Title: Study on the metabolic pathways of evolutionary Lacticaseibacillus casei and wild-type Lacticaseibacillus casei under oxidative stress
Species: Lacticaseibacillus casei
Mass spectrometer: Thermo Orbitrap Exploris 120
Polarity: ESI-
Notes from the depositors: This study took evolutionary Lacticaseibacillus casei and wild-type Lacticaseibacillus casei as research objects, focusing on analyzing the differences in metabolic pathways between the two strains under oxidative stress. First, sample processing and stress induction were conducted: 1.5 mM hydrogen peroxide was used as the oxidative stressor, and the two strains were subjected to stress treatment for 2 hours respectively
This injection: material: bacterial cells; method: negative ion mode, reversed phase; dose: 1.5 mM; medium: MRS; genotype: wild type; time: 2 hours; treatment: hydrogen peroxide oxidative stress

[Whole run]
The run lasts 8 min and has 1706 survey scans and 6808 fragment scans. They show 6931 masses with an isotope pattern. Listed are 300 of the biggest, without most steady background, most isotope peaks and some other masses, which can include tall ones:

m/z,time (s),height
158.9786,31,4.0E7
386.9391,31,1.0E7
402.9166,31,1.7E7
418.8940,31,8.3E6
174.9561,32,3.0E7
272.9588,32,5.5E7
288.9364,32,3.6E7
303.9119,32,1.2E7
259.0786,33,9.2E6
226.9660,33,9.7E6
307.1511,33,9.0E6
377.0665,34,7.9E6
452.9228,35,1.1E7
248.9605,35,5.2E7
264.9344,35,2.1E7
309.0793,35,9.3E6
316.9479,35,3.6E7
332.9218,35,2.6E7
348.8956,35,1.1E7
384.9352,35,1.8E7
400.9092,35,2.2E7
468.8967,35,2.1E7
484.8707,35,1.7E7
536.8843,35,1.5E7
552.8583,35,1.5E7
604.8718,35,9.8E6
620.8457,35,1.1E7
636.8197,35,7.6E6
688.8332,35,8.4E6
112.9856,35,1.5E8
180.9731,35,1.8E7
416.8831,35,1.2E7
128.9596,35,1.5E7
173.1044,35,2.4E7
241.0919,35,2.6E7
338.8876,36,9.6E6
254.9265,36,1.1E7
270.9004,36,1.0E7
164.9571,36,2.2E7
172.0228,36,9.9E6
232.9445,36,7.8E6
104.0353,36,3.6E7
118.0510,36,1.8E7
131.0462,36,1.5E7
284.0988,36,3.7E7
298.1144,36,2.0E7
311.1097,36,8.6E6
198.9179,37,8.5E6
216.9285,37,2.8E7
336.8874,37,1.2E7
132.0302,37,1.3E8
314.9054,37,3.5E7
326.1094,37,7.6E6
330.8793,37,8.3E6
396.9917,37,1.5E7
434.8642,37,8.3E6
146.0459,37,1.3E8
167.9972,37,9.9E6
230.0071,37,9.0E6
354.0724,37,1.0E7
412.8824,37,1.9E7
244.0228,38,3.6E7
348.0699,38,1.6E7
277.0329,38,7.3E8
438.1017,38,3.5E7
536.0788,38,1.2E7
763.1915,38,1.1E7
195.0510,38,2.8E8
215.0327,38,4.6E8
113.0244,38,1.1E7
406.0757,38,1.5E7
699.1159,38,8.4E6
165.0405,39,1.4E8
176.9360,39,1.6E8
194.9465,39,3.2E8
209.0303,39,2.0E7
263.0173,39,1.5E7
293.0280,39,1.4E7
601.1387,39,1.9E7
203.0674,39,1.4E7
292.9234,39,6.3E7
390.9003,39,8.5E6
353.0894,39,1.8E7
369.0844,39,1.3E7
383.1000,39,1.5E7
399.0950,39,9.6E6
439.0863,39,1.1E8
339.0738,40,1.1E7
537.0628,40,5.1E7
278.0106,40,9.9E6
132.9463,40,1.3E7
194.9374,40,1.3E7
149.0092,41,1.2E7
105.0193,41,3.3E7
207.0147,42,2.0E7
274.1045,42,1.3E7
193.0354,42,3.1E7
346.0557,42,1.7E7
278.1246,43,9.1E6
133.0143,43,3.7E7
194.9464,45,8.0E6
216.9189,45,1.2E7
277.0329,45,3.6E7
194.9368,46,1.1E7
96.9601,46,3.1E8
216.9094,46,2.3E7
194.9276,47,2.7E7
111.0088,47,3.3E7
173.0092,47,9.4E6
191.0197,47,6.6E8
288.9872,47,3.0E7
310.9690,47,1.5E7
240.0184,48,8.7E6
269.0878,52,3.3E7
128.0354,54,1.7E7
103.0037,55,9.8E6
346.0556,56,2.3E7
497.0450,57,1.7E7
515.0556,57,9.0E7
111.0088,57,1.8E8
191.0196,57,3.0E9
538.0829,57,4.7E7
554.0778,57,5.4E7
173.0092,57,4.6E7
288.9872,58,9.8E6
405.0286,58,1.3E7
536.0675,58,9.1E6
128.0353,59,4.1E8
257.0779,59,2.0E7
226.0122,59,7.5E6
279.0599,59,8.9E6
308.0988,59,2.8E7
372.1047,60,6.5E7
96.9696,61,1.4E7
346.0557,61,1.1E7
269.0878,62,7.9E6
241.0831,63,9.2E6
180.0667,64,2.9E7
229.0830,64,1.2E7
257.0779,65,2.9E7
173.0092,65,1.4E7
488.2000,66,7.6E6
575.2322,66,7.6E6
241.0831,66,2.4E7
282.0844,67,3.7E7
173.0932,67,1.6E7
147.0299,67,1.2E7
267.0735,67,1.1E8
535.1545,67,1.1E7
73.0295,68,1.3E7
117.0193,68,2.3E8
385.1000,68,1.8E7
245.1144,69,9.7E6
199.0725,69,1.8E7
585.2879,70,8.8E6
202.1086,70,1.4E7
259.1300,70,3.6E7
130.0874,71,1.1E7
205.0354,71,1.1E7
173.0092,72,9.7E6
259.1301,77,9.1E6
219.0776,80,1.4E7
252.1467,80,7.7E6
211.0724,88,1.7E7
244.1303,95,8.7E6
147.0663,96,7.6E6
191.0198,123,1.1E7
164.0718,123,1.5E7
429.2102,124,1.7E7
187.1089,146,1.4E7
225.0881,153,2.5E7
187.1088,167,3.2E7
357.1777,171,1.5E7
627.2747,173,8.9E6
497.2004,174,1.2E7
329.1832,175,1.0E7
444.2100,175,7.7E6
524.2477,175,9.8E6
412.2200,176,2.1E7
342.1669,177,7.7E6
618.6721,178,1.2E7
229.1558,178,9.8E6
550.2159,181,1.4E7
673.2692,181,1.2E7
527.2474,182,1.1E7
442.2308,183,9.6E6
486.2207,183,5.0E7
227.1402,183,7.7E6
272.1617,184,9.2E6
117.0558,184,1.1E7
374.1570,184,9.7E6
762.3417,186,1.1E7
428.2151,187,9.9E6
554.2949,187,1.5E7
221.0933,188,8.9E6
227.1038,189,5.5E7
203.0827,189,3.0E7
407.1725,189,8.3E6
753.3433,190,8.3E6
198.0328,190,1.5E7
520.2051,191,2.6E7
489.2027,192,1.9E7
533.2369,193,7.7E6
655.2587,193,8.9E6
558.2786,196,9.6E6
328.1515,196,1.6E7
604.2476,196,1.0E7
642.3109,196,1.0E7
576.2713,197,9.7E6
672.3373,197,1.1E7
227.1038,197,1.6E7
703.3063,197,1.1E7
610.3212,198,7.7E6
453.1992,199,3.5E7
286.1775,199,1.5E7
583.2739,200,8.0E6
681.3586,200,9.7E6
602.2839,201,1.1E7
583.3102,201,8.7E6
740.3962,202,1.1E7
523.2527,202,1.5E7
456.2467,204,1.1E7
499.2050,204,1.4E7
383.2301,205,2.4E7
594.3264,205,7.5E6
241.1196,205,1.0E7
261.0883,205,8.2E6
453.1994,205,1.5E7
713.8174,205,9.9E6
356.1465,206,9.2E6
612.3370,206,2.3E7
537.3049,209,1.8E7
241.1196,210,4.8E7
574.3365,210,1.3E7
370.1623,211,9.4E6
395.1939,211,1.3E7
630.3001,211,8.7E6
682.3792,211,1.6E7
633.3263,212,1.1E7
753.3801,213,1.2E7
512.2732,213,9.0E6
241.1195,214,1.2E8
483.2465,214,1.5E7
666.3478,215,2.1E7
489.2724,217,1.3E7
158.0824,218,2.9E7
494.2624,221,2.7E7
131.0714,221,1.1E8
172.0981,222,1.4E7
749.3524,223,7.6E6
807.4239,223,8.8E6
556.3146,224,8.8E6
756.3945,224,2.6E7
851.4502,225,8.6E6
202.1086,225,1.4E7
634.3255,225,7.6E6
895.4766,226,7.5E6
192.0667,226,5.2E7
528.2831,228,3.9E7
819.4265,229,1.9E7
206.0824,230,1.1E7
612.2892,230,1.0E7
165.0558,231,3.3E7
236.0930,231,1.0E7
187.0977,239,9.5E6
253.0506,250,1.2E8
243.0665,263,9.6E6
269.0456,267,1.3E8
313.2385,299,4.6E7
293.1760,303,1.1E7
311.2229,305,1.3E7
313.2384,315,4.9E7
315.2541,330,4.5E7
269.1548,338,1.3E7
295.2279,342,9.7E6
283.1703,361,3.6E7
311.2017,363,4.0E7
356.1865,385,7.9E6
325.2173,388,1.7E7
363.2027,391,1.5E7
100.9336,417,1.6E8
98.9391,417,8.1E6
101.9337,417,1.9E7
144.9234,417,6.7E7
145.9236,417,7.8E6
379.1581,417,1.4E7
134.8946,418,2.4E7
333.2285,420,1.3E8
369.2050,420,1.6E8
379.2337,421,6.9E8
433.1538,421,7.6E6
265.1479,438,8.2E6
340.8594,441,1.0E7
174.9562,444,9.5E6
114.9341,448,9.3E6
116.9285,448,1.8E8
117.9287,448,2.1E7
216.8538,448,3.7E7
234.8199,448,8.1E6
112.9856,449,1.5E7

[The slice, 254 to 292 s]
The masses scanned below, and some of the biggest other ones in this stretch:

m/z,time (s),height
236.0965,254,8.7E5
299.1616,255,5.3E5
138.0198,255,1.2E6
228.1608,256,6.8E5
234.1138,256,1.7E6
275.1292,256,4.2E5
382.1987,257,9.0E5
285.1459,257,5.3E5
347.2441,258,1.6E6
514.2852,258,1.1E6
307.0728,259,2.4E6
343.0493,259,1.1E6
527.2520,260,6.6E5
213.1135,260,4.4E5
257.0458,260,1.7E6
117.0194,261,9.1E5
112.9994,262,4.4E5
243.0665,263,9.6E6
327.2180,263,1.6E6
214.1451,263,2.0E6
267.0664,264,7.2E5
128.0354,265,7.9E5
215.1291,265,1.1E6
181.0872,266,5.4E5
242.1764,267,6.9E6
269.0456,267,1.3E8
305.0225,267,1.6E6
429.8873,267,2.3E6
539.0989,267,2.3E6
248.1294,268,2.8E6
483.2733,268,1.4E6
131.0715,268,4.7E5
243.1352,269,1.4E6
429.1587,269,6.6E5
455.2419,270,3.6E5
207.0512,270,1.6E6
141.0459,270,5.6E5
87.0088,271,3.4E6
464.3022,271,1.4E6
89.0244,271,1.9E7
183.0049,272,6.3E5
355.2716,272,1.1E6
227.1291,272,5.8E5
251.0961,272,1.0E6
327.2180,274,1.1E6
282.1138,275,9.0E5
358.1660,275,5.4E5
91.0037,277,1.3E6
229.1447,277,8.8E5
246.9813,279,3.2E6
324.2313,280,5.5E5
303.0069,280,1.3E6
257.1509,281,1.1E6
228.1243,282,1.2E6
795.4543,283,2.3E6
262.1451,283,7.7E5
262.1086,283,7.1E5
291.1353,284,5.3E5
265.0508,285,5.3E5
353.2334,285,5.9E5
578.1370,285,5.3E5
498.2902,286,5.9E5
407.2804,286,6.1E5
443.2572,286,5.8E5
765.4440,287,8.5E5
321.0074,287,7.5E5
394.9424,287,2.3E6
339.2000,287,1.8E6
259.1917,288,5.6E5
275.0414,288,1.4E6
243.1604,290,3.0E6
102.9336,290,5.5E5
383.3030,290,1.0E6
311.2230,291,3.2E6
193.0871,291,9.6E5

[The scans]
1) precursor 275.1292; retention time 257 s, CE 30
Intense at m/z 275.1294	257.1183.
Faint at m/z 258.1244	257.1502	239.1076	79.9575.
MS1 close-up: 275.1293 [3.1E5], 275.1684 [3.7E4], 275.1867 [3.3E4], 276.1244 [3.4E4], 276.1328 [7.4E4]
Likely formula C16H20O4 ([M-H]-, ion C16H19O4-).
Peak assignments:
  239.1076: C16H15O2- (2 H2O lost)
  257.1183: C16H17O3- (H2O lost)
  275.1294: precursor

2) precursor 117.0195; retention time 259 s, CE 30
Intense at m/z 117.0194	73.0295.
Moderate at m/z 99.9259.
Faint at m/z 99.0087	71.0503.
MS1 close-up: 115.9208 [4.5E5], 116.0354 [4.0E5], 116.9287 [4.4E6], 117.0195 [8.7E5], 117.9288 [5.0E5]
Composition C4H5O4-; not identified further.
Peak assignments:
  73.0295: C3H5O2- (CO2 lost)
  99.0087: C4H3O3- (H2O lost)
  117.0194: precursor

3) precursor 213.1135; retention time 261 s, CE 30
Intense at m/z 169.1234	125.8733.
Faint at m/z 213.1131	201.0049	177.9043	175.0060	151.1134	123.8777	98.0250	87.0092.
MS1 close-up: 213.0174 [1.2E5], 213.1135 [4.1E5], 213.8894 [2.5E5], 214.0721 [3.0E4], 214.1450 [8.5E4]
Likely formula C11H18O4 ([M-H]-, ion C11H17O4-). Some main peaks are unassigned, so the spectrum may be mixed. The spectrum may be mixed.

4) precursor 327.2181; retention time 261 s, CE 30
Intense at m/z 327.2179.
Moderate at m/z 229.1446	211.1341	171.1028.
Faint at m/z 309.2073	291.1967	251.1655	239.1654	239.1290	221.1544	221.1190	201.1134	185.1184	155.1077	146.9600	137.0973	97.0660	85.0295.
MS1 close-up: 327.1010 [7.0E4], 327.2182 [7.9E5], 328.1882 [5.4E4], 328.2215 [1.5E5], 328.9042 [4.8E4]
Level 3: C18H32O5 | [M-H]- | FA 18:2;O3 or isomer.
Peak assignments:
  85.0295: C4H5O2-
  97.0660: C6H9O-
  155.1077: C9H15O2-
  171.1028: C9H15O3-
  185.1184: C10H17O3-
  211.1341: C12H19O3-
  229.1446: C12H21O4- (C6H10O lost)
  239.1290: C13H19O4- (C5H12O lost)
  291.1967: C18H27O3- (2 H2O lost)
  309.2073: C18H29O4- (H2O lost)
  327.2179: precursor

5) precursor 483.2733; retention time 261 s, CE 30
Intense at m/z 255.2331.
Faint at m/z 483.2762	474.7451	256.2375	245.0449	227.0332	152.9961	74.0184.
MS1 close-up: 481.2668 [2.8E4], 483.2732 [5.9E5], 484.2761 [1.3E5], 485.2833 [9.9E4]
[M-H]- of LPG 16:0, C22H45O9P (rule-based lipid annotation).
Peak assignments:
  152.9961: C3H6O5P-
  255.2331: C16H31O2-
  483.2762: precursor

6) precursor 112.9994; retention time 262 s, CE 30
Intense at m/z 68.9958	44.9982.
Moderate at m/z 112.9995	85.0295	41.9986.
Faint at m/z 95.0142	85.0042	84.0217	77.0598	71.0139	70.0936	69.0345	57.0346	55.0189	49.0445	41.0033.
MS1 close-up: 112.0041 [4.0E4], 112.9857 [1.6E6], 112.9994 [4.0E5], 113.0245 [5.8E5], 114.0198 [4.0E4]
Likely formula C3H2N2O3 ([M-H]-, ion C3HN2O3-).
Peak assignments:
  41.9986: CNO- (C2HNO2 lost)
  44.9982: CHO2- (C2N2O lost)
  112.9995: precursor
Ranked candidates for C3H2N2O3 [M-H]-:
  0.35 Parabanic acid, O=C1NC(=O)C(=O)N1
  0.08 pyrazolidine-3,4,5-trione, O=C1NNC(=O)C1=O
  0.57 not listed

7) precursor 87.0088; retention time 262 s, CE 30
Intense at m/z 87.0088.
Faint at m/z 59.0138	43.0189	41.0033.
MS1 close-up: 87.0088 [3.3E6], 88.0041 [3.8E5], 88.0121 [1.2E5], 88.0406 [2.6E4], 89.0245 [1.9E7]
Composition C3H3O3-; not identified further.
Peak assignments:
  41.0033: C2HO- (CH2O2 lost)
  43.0189: C2H3O- (CO2 lost)
  59.0138: C2H3O2- (CO lost)
  87.0088: precursor

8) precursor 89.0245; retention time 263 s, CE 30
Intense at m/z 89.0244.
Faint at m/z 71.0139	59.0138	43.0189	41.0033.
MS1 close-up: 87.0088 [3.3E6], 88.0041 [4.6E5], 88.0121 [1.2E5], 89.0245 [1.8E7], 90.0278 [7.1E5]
Composition C3H5O3-; not identified further. Possibly formed in the source.
Peak assignments:
  41.0033: C2HO- (CH4O2 lost)
  43.0189: C2H3O- (CH2O2 lost)
  59.0138: C2H3O2- (CH2O lost)
  71.0139: C3H3O2- (H2O lost)
  89.0244: precursor

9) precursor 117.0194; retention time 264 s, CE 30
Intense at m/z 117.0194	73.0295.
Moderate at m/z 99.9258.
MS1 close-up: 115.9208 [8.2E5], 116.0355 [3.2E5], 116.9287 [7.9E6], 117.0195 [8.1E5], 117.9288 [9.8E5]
Composition C4H5O4-; not identified further.
Peak assignments:
  73.0295: C3H5O2- (CO2 lost)
  117.0194: precursor

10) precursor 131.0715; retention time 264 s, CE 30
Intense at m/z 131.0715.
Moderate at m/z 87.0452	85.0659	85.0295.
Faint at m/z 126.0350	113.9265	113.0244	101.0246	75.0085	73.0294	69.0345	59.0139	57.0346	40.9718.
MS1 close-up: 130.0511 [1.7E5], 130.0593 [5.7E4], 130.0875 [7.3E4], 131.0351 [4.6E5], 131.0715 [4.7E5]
Composition C6H11O3-; not identified further.
Peak assignments:
  57.0346: C3H5O- (C3H6O2 lost)
  59.0139: C2H3O2- (C4H8O lost)
  69.0345: C4H5O- (C2H6O2 lost)
  73.0294: C3H5O2- (C3H6O lost)
  85.0295: C4H5O2- (C2H6O lost)
  85.0659: C5H9O- (CH2O2 lost)
  87.0452: C4H7O2- (C2H4O lost)
  101.0246: C4H5O3- (C2H6 lost)
  131.0715: precursor

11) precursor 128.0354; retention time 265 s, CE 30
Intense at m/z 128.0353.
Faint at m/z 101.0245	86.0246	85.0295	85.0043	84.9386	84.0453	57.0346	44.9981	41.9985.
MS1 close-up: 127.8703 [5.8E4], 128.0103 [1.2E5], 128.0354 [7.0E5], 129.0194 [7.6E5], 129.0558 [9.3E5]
Composition C5H6NO3-; not identified further.
Peak assignments:
  41.9985: CNO- (C4H6O2 lost)
  44.9981: CHO2- (C4H5NO lost)
  57.0346: C3H5O- (C2HNO2 lost)
  84.0453: C4H6NO- (CO2 lost)
  85.0295: C4H5O2- (HNCO lost)
  86.0246: C3H4NO2- (C2H2O lost)
  101.0245: C4H5O3- (HCN lost)
  128.0353: precursor

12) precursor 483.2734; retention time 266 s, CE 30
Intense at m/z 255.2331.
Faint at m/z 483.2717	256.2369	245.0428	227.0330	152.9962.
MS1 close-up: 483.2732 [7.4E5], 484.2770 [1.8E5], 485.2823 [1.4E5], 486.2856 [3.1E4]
Level 3: LPG 16:0 | C22H45O9P | [M-H]-. The spectrum gives chain length, not branching or attachment site.
Peak assignments:
  152.9962: C3H6O5P-
  255.2331: C16H31O2-
  483.2717: precursor

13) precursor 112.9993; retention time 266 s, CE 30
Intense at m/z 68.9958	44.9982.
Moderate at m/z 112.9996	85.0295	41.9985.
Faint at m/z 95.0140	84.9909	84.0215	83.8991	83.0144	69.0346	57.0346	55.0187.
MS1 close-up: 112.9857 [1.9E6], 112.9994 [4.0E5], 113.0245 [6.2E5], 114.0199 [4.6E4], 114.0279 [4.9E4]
Likely formula C3H2N2O3 ([M-H]-, ion C3HN2O3-).
Peak assignments:
  41.9985: CNO- (C2HNO2 lost)
  44.9982: CHO2- (C2N2O lost)
  112.9996: precursor
Ranked candidates for C3H2N2O3 [M-H]-:
  0.35 Parabanic acid, O=C1NC(=O)C(=O)N1
  0.08 pyrazolidine-3,4,5-trione, O=C1NNC(=O)C1=O
  0.57 not listed

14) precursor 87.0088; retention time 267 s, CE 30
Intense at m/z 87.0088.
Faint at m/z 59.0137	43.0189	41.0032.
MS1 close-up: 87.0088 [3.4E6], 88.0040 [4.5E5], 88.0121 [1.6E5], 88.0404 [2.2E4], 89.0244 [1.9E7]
Composition C3H3O3-; not identified further.
Peak assignments:
  41.0032: C2HO- (CH2O2 lost)
  43.0189: C2H3O- (CO2 lost)
  59.0137: C2H3O2- (CO lost)
  87.0088: precursor

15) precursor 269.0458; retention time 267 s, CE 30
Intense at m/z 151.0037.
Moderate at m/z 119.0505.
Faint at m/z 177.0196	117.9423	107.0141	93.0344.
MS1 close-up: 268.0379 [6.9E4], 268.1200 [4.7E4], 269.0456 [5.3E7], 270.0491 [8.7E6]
Composition C15H9O5-; not identified further.
Peak assignments:
  177.0196: C9H5O4- (C6H4O lost)

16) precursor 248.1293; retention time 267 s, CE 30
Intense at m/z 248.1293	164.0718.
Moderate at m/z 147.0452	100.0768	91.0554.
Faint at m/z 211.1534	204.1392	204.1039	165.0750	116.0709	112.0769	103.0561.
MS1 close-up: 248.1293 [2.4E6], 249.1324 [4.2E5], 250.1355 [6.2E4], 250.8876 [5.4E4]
2-pentanamido-3-phenylpropanoic acid, C14H19NO3, [M-H]-, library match (level 2). SMILES CCCCC(=O)NC(Cc1ccccc1)C(=O)O.
Peak assignments:
  91.0554: C7H7- (*Cc1ccccc1)
  100.0768: C5H10NO- (*NC(=O)CCCC)
  103.0561: C8H7-
  112.0769: C6H10NO-
  147.0452: C9H7O2- (*C(Cc1ccccc1)C(=O)O)
  164.0718: C9H10NO2- (*NC(Cc1ccccc1)C(=O)O)
  248.1293: precursor

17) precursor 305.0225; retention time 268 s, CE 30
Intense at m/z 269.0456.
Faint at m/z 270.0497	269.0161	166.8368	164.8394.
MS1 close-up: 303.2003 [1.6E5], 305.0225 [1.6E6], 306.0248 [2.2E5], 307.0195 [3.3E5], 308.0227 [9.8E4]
Appears at about the same time as scan 15, and the two masses fit one molecule, C15H10O5, as [M-H]- there and [M+Cl]- here. So this ion is probably C15H10ClO5-.
Peak assignments:
  269.0456: C15H9O5- (HCl lost)
Ranked candidates for C15H10O5 [M+Cl]-:
  0.13 Apigenin, O=c1cc(-c2ccc(O)cc2)oc2cc(O)cc(O)c12
  0.03 Galangin, O=c1c(O)c(-c2ccccc2)oc2cc(O)cc(O)c12
  0.84 not listed

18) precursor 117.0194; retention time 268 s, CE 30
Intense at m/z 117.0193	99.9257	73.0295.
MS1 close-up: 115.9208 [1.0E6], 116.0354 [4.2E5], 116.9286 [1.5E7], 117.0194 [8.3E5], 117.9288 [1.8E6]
Composition C4H5O4-; not identified further.
Peak assignments:
  73.0295: C3H5O2- (CO2 lost)
  117.0193: precursor

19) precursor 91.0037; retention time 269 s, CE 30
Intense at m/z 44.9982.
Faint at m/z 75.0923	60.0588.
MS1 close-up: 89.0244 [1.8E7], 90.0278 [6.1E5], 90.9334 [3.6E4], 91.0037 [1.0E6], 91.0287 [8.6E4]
Composition C2H3O4-; not identified further.
Peak assignments:
  44.9982: CHO2- (CH2O2 lost)

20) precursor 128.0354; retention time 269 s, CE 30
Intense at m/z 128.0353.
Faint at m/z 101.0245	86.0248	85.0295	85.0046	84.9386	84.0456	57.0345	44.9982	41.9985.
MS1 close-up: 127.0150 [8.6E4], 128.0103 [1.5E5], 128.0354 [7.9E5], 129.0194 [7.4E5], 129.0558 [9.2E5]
Composition C5H6NO3-; not identified further.
Peak assignments:
  41.9985: CNO- (C4H6O2 lost)
  44.9982: CHO2- (C4H5NO lost)
  57.0345: C3H5O- (C2HNO2 lost)
  84.0456: C4H6NO- (CO2 lost)
  85.0295: C4H5O2- (HNCO lost)
  86.0248: C3H4NO2- (C2H2O lost)
  101.0245: C4H5O3- (HCN lost)
  128.0353: precursor

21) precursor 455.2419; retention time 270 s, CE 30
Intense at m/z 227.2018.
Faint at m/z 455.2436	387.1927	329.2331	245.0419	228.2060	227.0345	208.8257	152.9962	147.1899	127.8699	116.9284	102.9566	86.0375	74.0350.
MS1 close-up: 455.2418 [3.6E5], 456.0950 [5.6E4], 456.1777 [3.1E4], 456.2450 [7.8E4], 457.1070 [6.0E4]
lysophosphatidylglycerol; LPG 14:0; C20H41O9P; [M-H]-.
Peak assignments:
  152.9962: C3H6O5P-
  227.2018: C14H27O2-
  455.2436: precursor

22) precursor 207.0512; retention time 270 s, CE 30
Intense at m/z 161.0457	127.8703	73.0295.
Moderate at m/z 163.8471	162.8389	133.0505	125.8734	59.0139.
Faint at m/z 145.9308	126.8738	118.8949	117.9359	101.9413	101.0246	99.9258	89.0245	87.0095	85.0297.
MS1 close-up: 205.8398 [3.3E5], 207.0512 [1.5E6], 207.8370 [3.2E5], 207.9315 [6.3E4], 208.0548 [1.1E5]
Composition C7H11O7-; not identified further.
Peak assignments:
  59.0139: C2H3O2-
  73.0295: C3H5O2-
  89.0245: C3H5O3-
  133.0505: C5H9O4- (C2H2O3 lost)
  161.0457: C6H9O5- (CH2O2 lost)

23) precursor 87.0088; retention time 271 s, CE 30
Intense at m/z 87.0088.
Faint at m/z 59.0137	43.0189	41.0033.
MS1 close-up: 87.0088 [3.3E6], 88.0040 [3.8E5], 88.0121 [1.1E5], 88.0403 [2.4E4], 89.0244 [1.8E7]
Composition C3H3O3-; not identified further.
Peak assignments:
  41.0033: C2HO- (CH2O2 lost)
  43.0189: C2H3O- (CO2 lost)
  59.0137: C2H3O2- (CO lost)
  87.0088: precursor

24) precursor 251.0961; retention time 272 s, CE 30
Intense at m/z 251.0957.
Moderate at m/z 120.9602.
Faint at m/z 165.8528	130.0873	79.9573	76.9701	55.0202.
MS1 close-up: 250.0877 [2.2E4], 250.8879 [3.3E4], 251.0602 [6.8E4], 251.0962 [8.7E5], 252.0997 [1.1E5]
Likely formula C10H20O5S ([M-H]-, ion C10H19O5S-).
Peak assignments:
  76.9701: CHO2S-
  120.9602: C2HO4S-
  251.0957: precursor
Ranked candidates for C10H20O5S [M-H]-:
  0.47 2-octoxy-2-oxoethanesulfonic acid, CCCCCCCCOC(=O)CS(=O)(=O)O
  0.06 2-(6-methylheptoxy)-2-oxoethanesulfonic acid, CC(C)CCCCCOC(=O)CS(=O)(=O)O
  0.05 CCCCC(CC)COC(=O)CS(=O)(=O)O (in silico)
  0.42 not listed

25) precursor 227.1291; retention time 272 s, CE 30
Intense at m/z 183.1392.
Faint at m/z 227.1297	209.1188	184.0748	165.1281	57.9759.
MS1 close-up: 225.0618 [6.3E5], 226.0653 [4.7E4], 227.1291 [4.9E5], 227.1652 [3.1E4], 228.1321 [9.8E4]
Likely formula C12H20O4 ([M-H]-, ion C12H19O4-).
Peak assignments:
  165.1281: C11H17O- (CH2O3 lost)
  183.1392: C11H19O2- (CO2 lost)
  227.1297: precursor

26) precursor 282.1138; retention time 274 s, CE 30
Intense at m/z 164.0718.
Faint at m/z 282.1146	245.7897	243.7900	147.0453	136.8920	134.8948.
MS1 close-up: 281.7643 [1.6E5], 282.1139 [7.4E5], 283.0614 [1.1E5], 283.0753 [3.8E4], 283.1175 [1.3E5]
O=C(Cc1ccccc1)NC(Cc1ccccc1)C(=O)O; C17H17NO3, [M-H]-. No standard was run.
Peak assignments:
  147.0453: C9H7O2- (*C(Cc1ccccc1)C(=O)O)
  164.0718: C9H10NO2- (*NC(Cc1ccccc1)C(=O)O)
  282.1146: precursor
Ranked candidates for C17H17NO3 [M-H]-:
  0.93 O=C(Cc1ccccc1)NC(Cc1ccccc1)C(=O)O
  0.07 not listed

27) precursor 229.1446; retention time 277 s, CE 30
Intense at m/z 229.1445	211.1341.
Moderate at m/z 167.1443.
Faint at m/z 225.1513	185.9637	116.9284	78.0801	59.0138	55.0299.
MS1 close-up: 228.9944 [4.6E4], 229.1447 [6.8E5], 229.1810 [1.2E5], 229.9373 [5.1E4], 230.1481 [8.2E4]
Composition C12H21O4-; not identified further.
Peak assignments:
  59.0138: C2H3O2-
  167.1443: C11H19O- (CH2O3 lost)
  211.1341: C12H19O3- (H2O lost)
  229.1445: precursor

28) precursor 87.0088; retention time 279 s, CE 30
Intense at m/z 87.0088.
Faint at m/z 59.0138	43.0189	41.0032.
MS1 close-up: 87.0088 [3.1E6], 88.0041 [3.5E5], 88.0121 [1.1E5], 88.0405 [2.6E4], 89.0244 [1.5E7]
Composition C3H3O3-; not identified further.
Peak assignments:
  41.0032: C2HO- (CH2O2 lost)
  43.0189: C2H3O- (CO2 lost)
  59.0138: C2H3O2- (CO lost)
  87.0088: precursor

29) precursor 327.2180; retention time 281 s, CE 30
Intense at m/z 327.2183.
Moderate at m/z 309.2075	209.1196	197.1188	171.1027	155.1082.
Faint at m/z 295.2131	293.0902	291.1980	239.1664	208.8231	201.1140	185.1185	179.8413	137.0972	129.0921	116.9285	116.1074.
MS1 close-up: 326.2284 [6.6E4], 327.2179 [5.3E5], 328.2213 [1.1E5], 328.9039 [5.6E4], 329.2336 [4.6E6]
Likely formula C18H32O5 ([M-H]-, ion C18H31O5-).
Peak assignments:
  129.0921: C7H13O2-
  137.0972: C9H13O-
  155.1082: C9H15O2-
  171.1027: C9H15O3-
  185.1185: C10H17O3-
  197.1188: C11H17O3-
  201.1140: C10H17O4-
  309.2075: C18H29O4- (H2O lost)
  327.2183: precursor

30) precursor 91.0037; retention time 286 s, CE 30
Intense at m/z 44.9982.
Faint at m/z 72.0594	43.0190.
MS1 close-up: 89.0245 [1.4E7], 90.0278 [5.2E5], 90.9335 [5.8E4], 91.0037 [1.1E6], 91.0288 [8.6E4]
Composition C2H3O4-; not identified further.
Peak assignments:
  44.9982: CHO2- (CH2O2 lost)

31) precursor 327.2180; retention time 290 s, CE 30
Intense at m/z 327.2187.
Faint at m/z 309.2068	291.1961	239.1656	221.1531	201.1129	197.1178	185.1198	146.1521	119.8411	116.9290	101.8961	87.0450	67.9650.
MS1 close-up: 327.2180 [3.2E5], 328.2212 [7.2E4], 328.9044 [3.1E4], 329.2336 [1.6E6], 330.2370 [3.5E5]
Likely formula C18H32O5 ([M-H]-, ion C18H31O5-).
Peak assignments:
  87.0450: C4H7O2-
  197.1178: C11H17O3-
  201.1129: C10H17O4-
  239.1656: C14H23O3- (C4H8O2 lost)
  291.1961: C18H27O3- (2 H2O lost)
  309.2068: C18H29O4- (H2O lost)
  327.2187: precursor

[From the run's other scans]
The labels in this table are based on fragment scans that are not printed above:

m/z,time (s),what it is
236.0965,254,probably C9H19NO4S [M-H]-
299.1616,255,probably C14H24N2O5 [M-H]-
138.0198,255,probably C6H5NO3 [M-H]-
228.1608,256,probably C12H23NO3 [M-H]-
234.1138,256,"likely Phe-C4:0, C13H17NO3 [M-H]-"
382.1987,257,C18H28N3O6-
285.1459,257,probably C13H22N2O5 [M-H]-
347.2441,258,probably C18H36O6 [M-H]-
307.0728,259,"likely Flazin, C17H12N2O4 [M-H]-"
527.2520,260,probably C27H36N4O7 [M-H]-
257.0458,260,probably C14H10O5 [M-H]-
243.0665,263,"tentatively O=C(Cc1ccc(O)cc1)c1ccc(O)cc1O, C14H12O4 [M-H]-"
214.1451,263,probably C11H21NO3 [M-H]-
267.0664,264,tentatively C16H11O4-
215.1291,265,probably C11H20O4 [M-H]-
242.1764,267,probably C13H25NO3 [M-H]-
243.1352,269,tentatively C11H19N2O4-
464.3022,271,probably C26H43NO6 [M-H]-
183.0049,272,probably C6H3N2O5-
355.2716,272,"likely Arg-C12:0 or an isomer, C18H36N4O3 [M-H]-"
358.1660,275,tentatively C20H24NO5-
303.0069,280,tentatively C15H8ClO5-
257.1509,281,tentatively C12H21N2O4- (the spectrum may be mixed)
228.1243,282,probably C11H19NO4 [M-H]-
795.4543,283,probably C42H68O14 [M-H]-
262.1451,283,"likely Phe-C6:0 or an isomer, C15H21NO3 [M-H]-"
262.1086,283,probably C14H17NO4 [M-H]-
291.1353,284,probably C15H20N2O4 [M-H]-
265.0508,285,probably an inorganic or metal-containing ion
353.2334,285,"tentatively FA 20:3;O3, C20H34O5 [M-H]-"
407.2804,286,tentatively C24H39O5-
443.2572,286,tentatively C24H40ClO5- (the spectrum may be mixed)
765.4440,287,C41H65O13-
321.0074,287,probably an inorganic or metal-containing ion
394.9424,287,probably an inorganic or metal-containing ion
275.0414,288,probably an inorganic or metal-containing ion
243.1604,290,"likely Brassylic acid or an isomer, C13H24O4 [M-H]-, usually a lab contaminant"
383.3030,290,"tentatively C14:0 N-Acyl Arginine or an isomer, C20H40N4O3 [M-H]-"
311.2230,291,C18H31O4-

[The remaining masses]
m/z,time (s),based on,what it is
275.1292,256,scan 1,probably C16H20O4 [M-H]-
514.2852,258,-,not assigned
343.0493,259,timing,probably [M+Cl]- of the molecule that gives 307.0728 (likely Flazin)
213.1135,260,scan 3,probably C11H18O4 [M-H]- (the spectrum may be mixed)
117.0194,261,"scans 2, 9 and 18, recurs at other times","C4H5O4- (perhaps background, or a peak's tail)"
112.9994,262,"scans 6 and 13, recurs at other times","probably C3H2N2O3 [M-H]- (perhaps background, or a peak's tail)"
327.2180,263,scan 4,"tentatively FA 18:2;O3 or an isomer, C18H32O5 [M-H]-"
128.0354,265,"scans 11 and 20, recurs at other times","C5H6NO3- (perhaps background, or a peak's tail)"
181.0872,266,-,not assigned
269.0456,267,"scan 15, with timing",probably [M-H]- of the molecule that gives 305.0225 (C15H10O5)
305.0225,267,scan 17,probably C15H10O5 [M+Cl]-
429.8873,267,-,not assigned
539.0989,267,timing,probably [2M-H]- of the molecule that gives 305.0225 (C15H10O5)
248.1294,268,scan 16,"putatively 2-pentanamido-3-phenylpropanoic acid, C14H19NO3 [M-H]-"
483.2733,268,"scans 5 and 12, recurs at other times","LPG 16:0, C22H45O9P [M-H]- (perhaps background, or a peak's tail)"
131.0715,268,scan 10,C6H11O3-
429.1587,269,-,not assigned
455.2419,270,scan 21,"LPG 14:0, C20H41O9P [M-H]-"
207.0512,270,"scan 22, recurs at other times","C7H11O7- (perhaps background, or a peak's tail)"
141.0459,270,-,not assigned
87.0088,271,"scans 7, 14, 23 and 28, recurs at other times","C3H3O3- (perhaps background, or a peak's tail)"
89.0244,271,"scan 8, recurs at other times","C3H5O3- (perhaps background, or a peak's tail)"
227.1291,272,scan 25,probably C12H20O4 [M-H]-
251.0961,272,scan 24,probably C10H20O5S [M-H]-
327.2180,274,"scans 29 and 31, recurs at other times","probably C18H32O5 [M-H]- (perhaps background, or a peak's tail)"
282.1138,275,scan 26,"O=C(Cc1ccccc1)NC(Cc1ccccc1)C(=O)O, C17H17NO3 [M-H]-"
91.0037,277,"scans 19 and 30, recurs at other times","C2H3O4- (perhaps background, or a peak's tail)"
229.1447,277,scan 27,C12H21O4-
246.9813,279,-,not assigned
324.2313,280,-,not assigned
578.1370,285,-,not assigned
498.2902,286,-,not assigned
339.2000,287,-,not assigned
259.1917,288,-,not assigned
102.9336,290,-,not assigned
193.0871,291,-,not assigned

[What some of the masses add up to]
- At 259 s, 2 masses probably come from one molecule, likely Flazin (C17H12N2O4): 307.0728 [M-H]- and 343.0493 [M+Cl]-.
- At 267 s, 3 masses probably come from one molecule, C15H10O5: 305.0225 [M+Cl]-, 269.0456 [M-H]- and 539.0989 [2M-H]-.